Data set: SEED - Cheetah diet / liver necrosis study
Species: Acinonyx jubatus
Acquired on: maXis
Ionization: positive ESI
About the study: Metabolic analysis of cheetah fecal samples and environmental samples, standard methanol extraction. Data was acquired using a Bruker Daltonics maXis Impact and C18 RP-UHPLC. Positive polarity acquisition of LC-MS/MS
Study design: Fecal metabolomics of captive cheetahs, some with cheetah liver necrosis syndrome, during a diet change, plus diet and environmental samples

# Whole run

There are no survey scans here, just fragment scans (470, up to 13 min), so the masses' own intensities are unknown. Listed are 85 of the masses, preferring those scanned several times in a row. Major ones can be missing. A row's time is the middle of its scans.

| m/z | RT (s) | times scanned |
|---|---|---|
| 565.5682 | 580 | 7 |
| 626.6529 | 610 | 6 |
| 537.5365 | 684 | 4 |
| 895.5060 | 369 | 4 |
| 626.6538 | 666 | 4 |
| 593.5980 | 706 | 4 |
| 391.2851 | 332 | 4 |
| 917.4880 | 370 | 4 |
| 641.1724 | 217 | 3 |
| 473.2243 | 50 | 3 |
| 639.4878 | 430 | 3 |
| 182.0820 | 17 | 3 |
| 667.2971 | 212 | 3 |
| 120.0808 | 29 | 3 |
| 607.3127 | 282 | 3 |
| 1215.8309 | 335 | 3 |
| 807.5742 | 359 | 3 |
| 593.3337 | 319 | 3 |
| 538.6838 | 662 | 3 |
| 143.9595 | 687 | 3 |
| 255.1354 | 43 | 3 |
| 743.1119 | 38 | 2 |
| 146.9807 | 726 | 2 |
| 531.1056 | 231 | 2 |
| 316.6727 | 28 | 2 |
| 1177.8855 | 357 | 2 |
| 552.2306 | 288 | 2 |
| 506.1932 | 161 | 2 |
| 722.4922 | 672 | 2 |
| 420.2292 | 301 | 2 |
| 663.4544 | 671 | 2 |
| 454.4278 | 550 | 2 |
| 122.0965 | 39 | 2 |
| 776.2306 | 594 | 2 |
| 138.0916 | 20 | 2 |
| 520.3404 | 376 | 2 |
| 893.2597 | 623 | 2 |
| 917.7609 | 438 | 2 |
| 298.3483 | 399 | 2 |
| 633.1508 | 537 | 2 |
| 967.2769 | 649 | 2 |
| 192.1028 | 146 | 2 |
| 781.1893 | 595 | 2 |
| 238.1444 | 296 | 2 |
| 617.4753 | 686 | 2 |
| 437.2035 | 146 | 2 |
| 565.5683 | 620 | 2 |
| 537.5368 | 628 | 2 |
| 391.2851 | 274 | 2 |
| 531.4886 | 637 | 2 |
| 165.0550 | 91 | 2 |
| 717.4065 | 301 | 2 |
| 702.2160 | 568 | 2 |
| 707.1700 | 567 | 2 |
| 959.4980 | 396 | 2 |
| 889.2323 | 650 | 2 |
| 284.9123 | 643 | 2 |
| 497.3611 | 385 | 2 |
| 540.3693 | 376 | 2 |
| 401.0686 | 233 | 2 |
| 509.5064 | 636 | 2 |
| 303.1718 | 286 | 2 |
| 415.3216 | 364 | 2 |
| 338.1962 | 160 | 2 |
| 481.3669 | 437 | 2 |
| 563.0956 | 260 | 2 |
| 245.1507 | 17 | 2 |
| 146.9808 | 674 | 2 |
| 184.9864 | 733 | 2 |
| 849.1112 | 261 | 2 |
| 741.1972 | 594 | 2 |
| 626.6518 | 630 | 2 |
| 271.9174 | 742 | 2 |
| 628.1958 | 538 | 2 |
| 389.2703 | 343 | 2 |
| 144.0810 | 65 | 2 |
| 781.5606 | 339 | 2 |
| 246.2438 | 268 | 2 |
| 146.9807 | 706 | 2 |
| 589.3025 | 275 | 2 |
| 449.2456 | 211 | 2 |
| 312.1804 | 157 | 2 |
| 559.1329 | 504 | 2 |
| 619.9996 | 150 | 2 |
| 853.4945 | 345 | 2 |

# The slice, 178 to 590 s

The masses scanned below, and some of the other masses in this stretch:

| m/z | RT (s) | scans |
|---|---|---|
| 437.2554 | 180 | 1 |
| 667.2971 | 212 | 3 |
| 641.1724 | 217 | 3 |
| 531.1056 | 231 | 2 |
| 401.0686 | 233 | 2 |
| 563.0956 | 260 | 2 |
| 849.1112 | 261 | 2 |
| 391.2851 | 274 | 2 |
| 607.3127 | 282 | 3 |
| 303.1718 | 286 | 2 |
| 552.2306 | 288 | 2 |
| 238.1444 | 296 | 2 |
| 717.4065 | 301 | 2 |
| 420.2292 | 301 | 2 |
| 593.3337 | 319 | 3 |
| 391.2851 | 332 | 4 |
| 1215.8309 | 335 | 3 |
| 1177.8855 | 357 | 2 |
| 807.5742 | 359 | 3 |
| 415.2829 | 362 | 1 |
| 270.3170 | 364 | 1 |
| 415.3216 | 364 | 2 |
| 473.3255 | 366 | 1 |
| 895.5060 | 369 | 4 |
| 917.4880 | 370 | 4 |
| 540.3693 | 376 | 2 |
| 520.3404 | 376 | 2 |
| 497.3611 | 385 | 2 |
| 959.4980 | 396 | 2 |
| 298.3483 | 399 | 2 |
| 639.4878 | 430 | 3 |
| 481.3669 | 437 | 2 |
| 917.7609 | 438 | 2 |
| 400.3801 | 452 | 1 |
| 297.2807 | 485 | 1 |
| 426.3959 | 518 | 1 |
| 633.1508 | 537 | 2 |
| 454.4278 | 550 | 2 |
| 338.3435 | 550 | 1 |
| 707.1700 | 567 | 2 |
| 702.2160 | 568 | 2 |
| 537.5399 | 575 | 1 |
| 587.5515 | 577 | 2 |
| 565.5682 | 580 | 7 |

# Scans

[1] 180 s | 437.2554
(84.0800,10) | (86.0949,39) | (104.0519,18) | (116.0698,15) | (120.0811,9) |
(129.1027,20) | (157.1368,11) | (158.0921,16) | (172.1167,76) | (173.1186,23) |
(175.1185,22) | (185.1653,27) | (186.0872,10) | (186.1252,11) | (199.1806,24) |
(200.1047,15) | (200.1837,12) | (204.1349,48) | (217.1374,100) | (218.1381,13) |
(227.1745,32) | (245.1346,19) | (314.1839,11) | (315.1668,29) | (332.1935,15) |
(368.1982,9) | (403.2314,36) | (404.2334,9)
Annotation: Fragments with one fitting formula: 120.0811 C8H10N+, 116.0698 C5H10NO2+, 84.0800 C5H10N+.

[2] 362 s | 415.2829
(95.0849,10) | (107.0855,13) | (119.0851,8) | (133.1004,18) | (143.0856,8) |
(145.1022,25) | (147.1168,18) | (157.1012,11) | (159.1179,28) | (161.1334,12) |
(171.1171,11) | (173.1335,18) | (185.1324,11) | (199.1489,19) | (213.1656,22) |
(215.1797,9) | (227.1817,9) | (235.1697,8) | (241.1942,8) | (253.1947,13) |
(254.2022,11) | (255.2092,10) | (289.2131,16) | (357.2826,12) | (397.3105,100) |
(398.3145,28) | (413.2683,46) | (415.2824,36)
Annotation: The ion is C24H40NaO4+.
Peaks: 95.0849: C7H11+ | 107.0855: C8H11+ | 119.0851: C9H11+ | 133.1004: C10H13+ | 143.0856: C11H11+ | 145.1022: C11H13+ | 147.1168: C11H15+ | 157.1012: C12H13+ | 159.1179: C12H15+ | 161.1334: C12H17+ | 171.1171: C13H15+ | 173.1335: C13H17+ | 185.1324: C14H17+ | 199.1489: C15H19+ | 213.1656: C16H21+ | 215.1797: C16H23+ | 235.1697: C15H23O2+ | 289.2131: C17H30NaO2+ | 415.2824: C24H40NaO4+ precursor

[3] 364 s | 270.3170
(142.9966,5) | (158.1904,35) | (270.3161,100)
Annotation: The ion is C18H40N+. This scan alone may not settle the call.
Peaks: 158.1904: C10H24N+ | 270.3161: C18H40N+ precursor

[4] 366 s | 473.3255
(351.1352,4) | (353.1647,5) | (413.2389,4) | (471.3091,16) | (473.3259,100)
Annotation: Best ion formula, uncertain: C27H46NaO5+. This scan alone may not settle the call.

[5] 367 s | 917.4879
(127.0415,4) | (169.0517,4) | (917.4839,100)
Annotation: The ion is C47H74NaO16+. Another ion of the same compound would help confirm this.

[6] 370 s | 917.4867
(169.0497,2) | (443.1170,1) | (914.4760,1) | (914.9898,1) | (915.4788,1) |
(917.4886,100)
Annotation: The ion is C47H74NaO16+. Another ion of the same compound would help confirm this.

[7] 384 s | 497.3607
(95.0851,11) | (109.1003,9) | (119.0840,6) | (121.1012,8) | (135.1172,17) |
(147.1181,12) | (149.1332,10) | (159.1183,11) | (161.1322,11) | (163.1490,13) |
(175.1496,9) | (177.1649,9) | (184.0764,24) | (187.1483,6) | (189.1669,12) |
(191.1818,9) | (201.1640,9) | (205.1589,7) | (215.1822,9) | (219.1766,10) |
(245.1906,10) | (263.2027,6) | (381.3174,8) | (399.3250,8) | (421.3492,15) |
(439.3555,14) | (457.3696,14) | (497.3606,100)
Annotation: Fragments with one fitting formula: 163.1490 C12H19+, 159.1183 C12H15+, 149.1332 C11H17+, 147.1181 C11H15+, 135.1172 C10H15+, 121.1012 C9H13+.

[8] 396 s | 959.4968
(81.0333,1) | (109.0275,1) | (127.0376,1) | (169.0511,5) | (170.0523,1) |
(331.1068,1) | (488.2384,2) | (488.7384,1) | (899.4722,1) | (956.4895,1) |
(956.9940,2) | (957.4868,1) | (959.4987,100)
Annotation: The ion is C49H76NaO17+. Another ion of the same compound would help confirm this.

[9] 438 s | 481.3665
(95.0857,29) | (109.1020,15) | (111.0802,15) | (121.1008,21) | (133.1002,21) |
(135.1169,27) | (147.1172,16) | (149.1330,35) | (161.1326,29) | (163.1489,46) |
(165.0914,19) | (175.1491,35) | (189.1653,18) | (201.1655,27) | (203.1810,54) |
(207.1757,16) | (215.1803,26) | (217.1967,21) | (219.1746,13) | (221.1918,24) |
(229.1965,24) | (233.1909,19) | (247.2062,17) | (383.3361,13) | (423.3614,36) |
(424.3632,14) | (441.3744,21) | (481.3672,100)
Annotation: Ion C30H50NaO3+, likely [M+Na]+ of C30H50O3; structure open.
Peaks: 95.0857: C7H11+ | 109.1020: C8H13+ | 111.0802: C7H11O+ | 121.1008: C9H13+ | 135.1169: C10H15+ | 147.1172: C11H15+ | 149.1330: C11H17+ | 161.1326: C12H17+ | 163.1489: C12H19+ | 165.0914: C10H13O2+ | 175.1491: C13H19+ | 189.1653: C14H21+ | 201.1655: C15H21+ | 203.1810: C15H23+ | 207.1757: C14H23O+ | 215.1803: C16H23+ | 217.1967: C16H25+ | 219.1746: C15H23O+ | 221.1918: C15H25O+ | 229.1965: C17H25+ | 233.1909: C16H25O+ | 247.2062: C17H27O+ | 481.3672: C30H50NaO3+ precursor

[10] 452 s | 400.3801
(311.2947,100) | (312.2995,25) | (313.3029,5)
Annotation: Tentatively 2-hydroxyethyl-dimethyl-(2-octadecanoyloxyethyl)azanium, CCCCCCCCCCCCCCCCCC(=O)OCC[N+](C)(C)CCO or a related isomer (C24H50NO3, [M]+).
Peaks: 311.2947: C20H39O2+ (C4H11NO lost)

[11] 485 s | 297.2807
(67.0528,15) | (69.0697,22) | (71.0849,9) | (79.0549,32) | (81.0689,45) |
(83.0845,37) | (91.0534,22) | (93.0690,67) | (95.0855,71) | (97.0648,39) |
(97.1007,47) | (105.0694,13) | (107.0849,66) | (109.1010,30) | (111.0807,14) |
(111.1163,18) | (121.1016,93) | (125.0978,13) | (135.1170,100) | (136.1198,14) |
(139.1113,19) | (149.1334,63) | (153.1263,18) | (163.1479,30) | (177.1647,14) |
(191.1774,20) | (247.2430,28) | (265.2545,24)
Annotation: Ion C19H37O2+, likely [M+H]+ of C19H36O2; structure open.
Peaks: 69.0697: C5H9+ | 71.0849: C5H11+ | 79.0549: C6H7+ | 81.0689: C6H9+ | 91.0534: C7H7+ | 93.0690: C7H9+ | 95.0855: C7H11+ | 97.0648: C6H9O+ | 97.1007: C7H13+ | 105.0694: C8H9+ | 107.0849: C8H11+ | 109.1010: C8H13+ | 111.0807: C7H11O+ | 111.1163: C8H15+ | 121.1016: C9H13+ | 135.1170: C10H15+ | 139.1113: C9H15O+ | 149.1334: C11H17+ | 163.1479: C12H19+ | 247.2430: C18H31+ | 265.2545: C18H33O+ (CH4O lost)

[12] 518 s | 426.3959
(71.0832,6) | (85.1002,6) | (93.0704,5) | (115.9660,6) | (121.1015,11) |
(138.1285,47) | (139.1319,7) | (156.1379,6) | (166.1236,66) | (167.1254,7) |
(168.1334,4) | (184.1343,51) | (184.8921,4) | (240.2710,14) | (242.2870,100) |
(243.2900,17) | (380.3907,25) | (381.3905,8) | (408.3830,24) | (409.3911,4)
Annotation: Ion C26H52NO3+, likely [M+H]+ of C26H51NO3; structure open.
Peaks: 85.1002: C6H13+ | 93.0704: C7H9+ | 121.1015: C9H13+ | 138.1285: C9H16N+ | 156.1379: C9H18NO+ | 166.1236: C10H16NO+ | 184.1343: C10H18NO2+ | 380.3907: C25H50NO+ (CH2O2 lost) | 408.3830: C26H50NO2+ (H2O lost)
Ranked candidates for C26H51NO3 [M+H]+: CCCCCCCCCCCCCCCCNC(=O)CCCCCCCCC(=O)O (in silico) (18%) | none of these (82%)

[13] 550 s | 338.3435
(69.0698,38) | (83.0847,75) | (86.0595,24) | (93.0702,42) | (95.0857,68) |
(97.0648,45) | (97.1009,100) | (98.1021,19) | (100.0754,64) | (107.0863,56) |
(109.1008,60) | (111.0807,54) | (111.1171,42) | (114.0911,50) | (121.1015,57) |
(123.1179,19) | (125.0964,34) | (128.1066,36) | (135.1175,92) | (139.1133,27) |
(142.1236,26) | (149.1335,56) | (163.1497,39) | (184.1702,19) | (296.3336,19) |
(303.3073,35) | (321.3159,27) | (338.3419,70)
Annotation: Ion C22H44NO+, likely [M+H]+ of C22H43NO; structure open.
Peaks: 69.0698: C5H9+ | 83.0847: C6H11+ | 86.0595: C4H8NO+ | 93.0702: C7H9+ | 95.0857: C7H11+ | 97.0648: C6H9O+ | 97.1009: C7H13+ | 100.0754: C5H10NO+ | 107.0863: C8H11+ | 109.1008: C8H13+ | 111.0807: C7H11O+ | 111.1171: C8H15+ | 114.0911: C6H12NO+ | 121.1015: C9H13+ | 123.1179: C9H15+ | 125.0964: C8H13O+ | 128.1066: C7H14NO+ | 135.1175: C10H15+ | 139.1133: C9H15O+ | 142.1236: C8H16NO+ | 149.1335: C11H17+ | 184.1702: C11H22NO+ | 296.3336: C20H42N+ (C2H2O lost) | 303.3073: C22H39+ (H2O + NH3 lost) | 321.3159: C22H41O+ (NH3 lost) | 338.3419: C22H44NO+ precursor

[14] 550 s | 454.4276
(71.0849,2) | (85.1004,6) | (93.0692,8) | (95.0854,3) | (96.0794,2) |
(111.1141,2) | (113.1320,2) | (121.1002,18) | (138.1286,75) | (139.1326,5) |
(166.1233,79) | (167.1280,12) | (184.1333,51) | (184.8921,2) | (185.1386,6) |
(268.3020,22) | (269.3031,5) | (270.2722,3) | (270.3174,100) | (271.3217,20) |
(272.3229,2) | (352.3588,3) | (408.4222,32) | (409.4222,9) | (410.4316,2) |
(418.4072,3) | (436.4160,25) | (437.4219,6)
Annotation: Tentatively 10-(octadecylamino)-10-oxodecanoic acid, CCCCCCCCCCCCCCCCCCNC(=O)CCCCCCCCC(=O)O or a related isomer (C28H55NO3, [M+H]+).
Peaks: 85.1004: C6H13+ | 93.0692: C7H9+ | 138.1286: C9H16N+ | 166.1233: C10H16NO+ | 184.1333: C10H18NO2+ | 268.3020: C18H38N+ | 270.3174: C18H40N+ | 408.4222: C27H54NO+ (CH2O2 lost) | 436.4160: C28H54NO2+ (H2O lost)

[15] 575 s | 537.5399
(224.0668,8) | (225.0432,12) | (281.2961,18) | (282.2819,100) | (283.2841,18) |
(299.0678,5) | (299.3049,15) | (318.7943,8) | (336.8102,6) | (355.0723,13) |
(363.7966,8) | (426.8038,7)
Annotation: Tentatively N-[2-(hexadecanoylamino)ethyl]hexadecanamide, CCCCCCCCCCCCCCCC(=O)NCCNC(=O)CCCCCCCCCCCCCCC or a related isomer (C34H68N2O2, [M+H]+).
Peaks: 281.2961: C18H37N2+ | 282.2819: C18H36NO+ | 299.3049: C18H39N2O+

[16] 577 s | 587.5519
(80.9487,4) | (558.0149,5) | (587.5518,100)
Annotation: The ion is C36H72N2NaO2+. Another ion of the same compound would help confirm this.

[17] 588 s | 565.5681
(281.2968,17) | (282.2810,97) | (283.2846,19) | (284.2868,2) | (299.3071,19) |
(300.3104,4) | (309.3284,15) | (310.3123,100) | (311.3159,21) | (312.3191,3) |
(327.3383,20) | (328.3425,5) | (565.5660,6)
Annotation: [M+H]+ of C36H72N2O2; probably N-[2-(hexadecanoylamino)ethyl]octadecanamide, CCCCCCCCCCCCCCCCCC(=O)NCCNC(=O)CCCCCCCCCCCCCCC or a near isomer. Class: Fatty Acyls.
Peaks: 281.2968: C18H37N2+ | 282.2810: C18H36NO+ | 299.3071: C18H39N2O+ | 309.3284: C20H41N2+ | 310.3123: C20H40NO+ | 327.3383: C20H43N2O+ | 565.5660: C36H73N2O2+ precursor

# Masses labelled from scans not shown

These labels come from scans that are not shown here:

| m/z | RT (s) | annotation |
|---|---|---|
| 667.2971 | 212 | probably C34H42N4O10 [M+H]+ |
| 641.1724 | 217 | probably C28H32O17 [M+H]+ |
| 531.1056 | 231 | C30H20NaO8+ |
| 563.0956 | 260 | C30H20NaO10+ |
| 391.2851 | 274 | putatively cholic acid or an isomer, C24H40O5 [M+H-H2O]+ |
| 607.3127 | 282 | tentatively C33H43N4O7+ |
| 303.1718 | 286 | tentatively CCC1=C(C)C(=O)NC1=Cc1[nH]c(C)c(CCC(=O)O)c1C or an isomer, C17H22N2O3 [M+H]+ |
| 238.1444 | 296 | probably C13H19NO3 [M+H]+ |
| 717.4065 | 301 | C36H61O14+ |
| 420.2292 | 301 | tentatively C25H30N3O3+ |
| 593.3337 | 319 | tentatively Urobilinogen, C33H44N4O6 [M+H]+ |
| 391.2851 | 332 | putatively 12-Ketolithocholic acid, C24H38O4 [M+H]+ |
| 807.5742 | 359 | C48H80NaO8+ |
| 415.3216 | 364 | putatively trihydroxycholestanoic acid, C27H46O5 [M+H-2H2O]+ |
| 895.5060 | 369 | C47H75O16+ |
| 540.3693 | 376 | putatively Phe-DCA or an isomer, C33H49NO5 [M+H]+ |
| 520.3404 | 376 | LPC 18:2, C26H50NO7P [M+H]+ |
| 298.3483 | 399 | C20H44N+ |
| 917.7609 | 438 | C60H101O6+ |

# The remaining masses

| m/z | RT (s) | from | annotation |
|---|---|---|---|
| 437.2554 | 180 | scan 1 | unknown |
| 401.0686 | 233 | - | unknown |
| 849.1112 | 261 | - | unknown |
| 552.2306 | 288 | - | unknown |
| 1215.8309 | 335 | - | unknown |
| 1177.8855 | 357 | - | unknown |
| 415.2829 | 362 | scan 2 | C24H40NaO4+ |
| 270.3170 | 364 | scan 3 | probably C18H40N+ |
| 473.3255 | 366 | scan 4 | tentatively C27H46NaO5+ |
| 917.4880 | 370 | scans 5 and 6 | probably C47H74NaO16+ |
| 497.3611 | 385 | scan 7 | unknown |
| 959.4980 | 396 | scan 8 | probably C49H76NaO17+ |
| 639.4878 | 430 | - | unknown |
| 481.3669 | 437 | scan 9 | probably C30H50O3 [M+Na]+ |
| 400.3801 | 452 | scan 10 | tentatively 2-hydroxyethyl-dimethyl-(2-octadecanoyloxyethyl)azanium or an isomer, C24H50NO3 [M]+, usually a lab contaminant |
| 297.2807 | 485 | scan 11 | probably C19H36O2 [M+H]+ |
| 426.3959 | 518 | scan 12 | probably C26H51NO3 [M+H]+ |
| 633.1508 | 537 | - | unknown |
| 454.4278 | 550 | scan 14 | tentatively 10-(octadecylamino)-10-oxodecanoic acid or an isomer, C28H55NO3 [M+H]+, usually a lab contaminant |
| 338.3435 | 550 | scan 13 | probably C22H43NO [M+H]+ |
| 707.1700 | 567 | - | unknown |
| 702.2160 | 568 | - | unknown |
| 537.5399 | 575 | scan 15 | tentatively N-[2-(hexadecanoylamino)ethyl]hexadecanamide or an isomer, C34H68N2O2 [M+H]+, usually a lab contaminant |
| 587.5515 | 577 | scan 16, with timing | probably [M+Na]+ of the molecule that gives 565.5682 (likely N-[2-(hexadecanoylamino)ethyl]octadecanamide or an isomer), usually a lab contaminant |
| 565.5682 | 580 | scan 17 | likely N-[2-(hexadecanoylamino)ethyl]octadecanamide or an isomer, C36H72N2O2 [M+H]+, usually a lab contaminant |

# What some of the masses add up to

- At 580 s, 2 masses probably come from one molecule, likely N-[2-(hexadecanoylamino)ethyl]octadecanamide or an isomer (C36H72N2O2), usually a lab contaminant: 565.5682 [M+H]+ and 587.5515 [M+Na]+.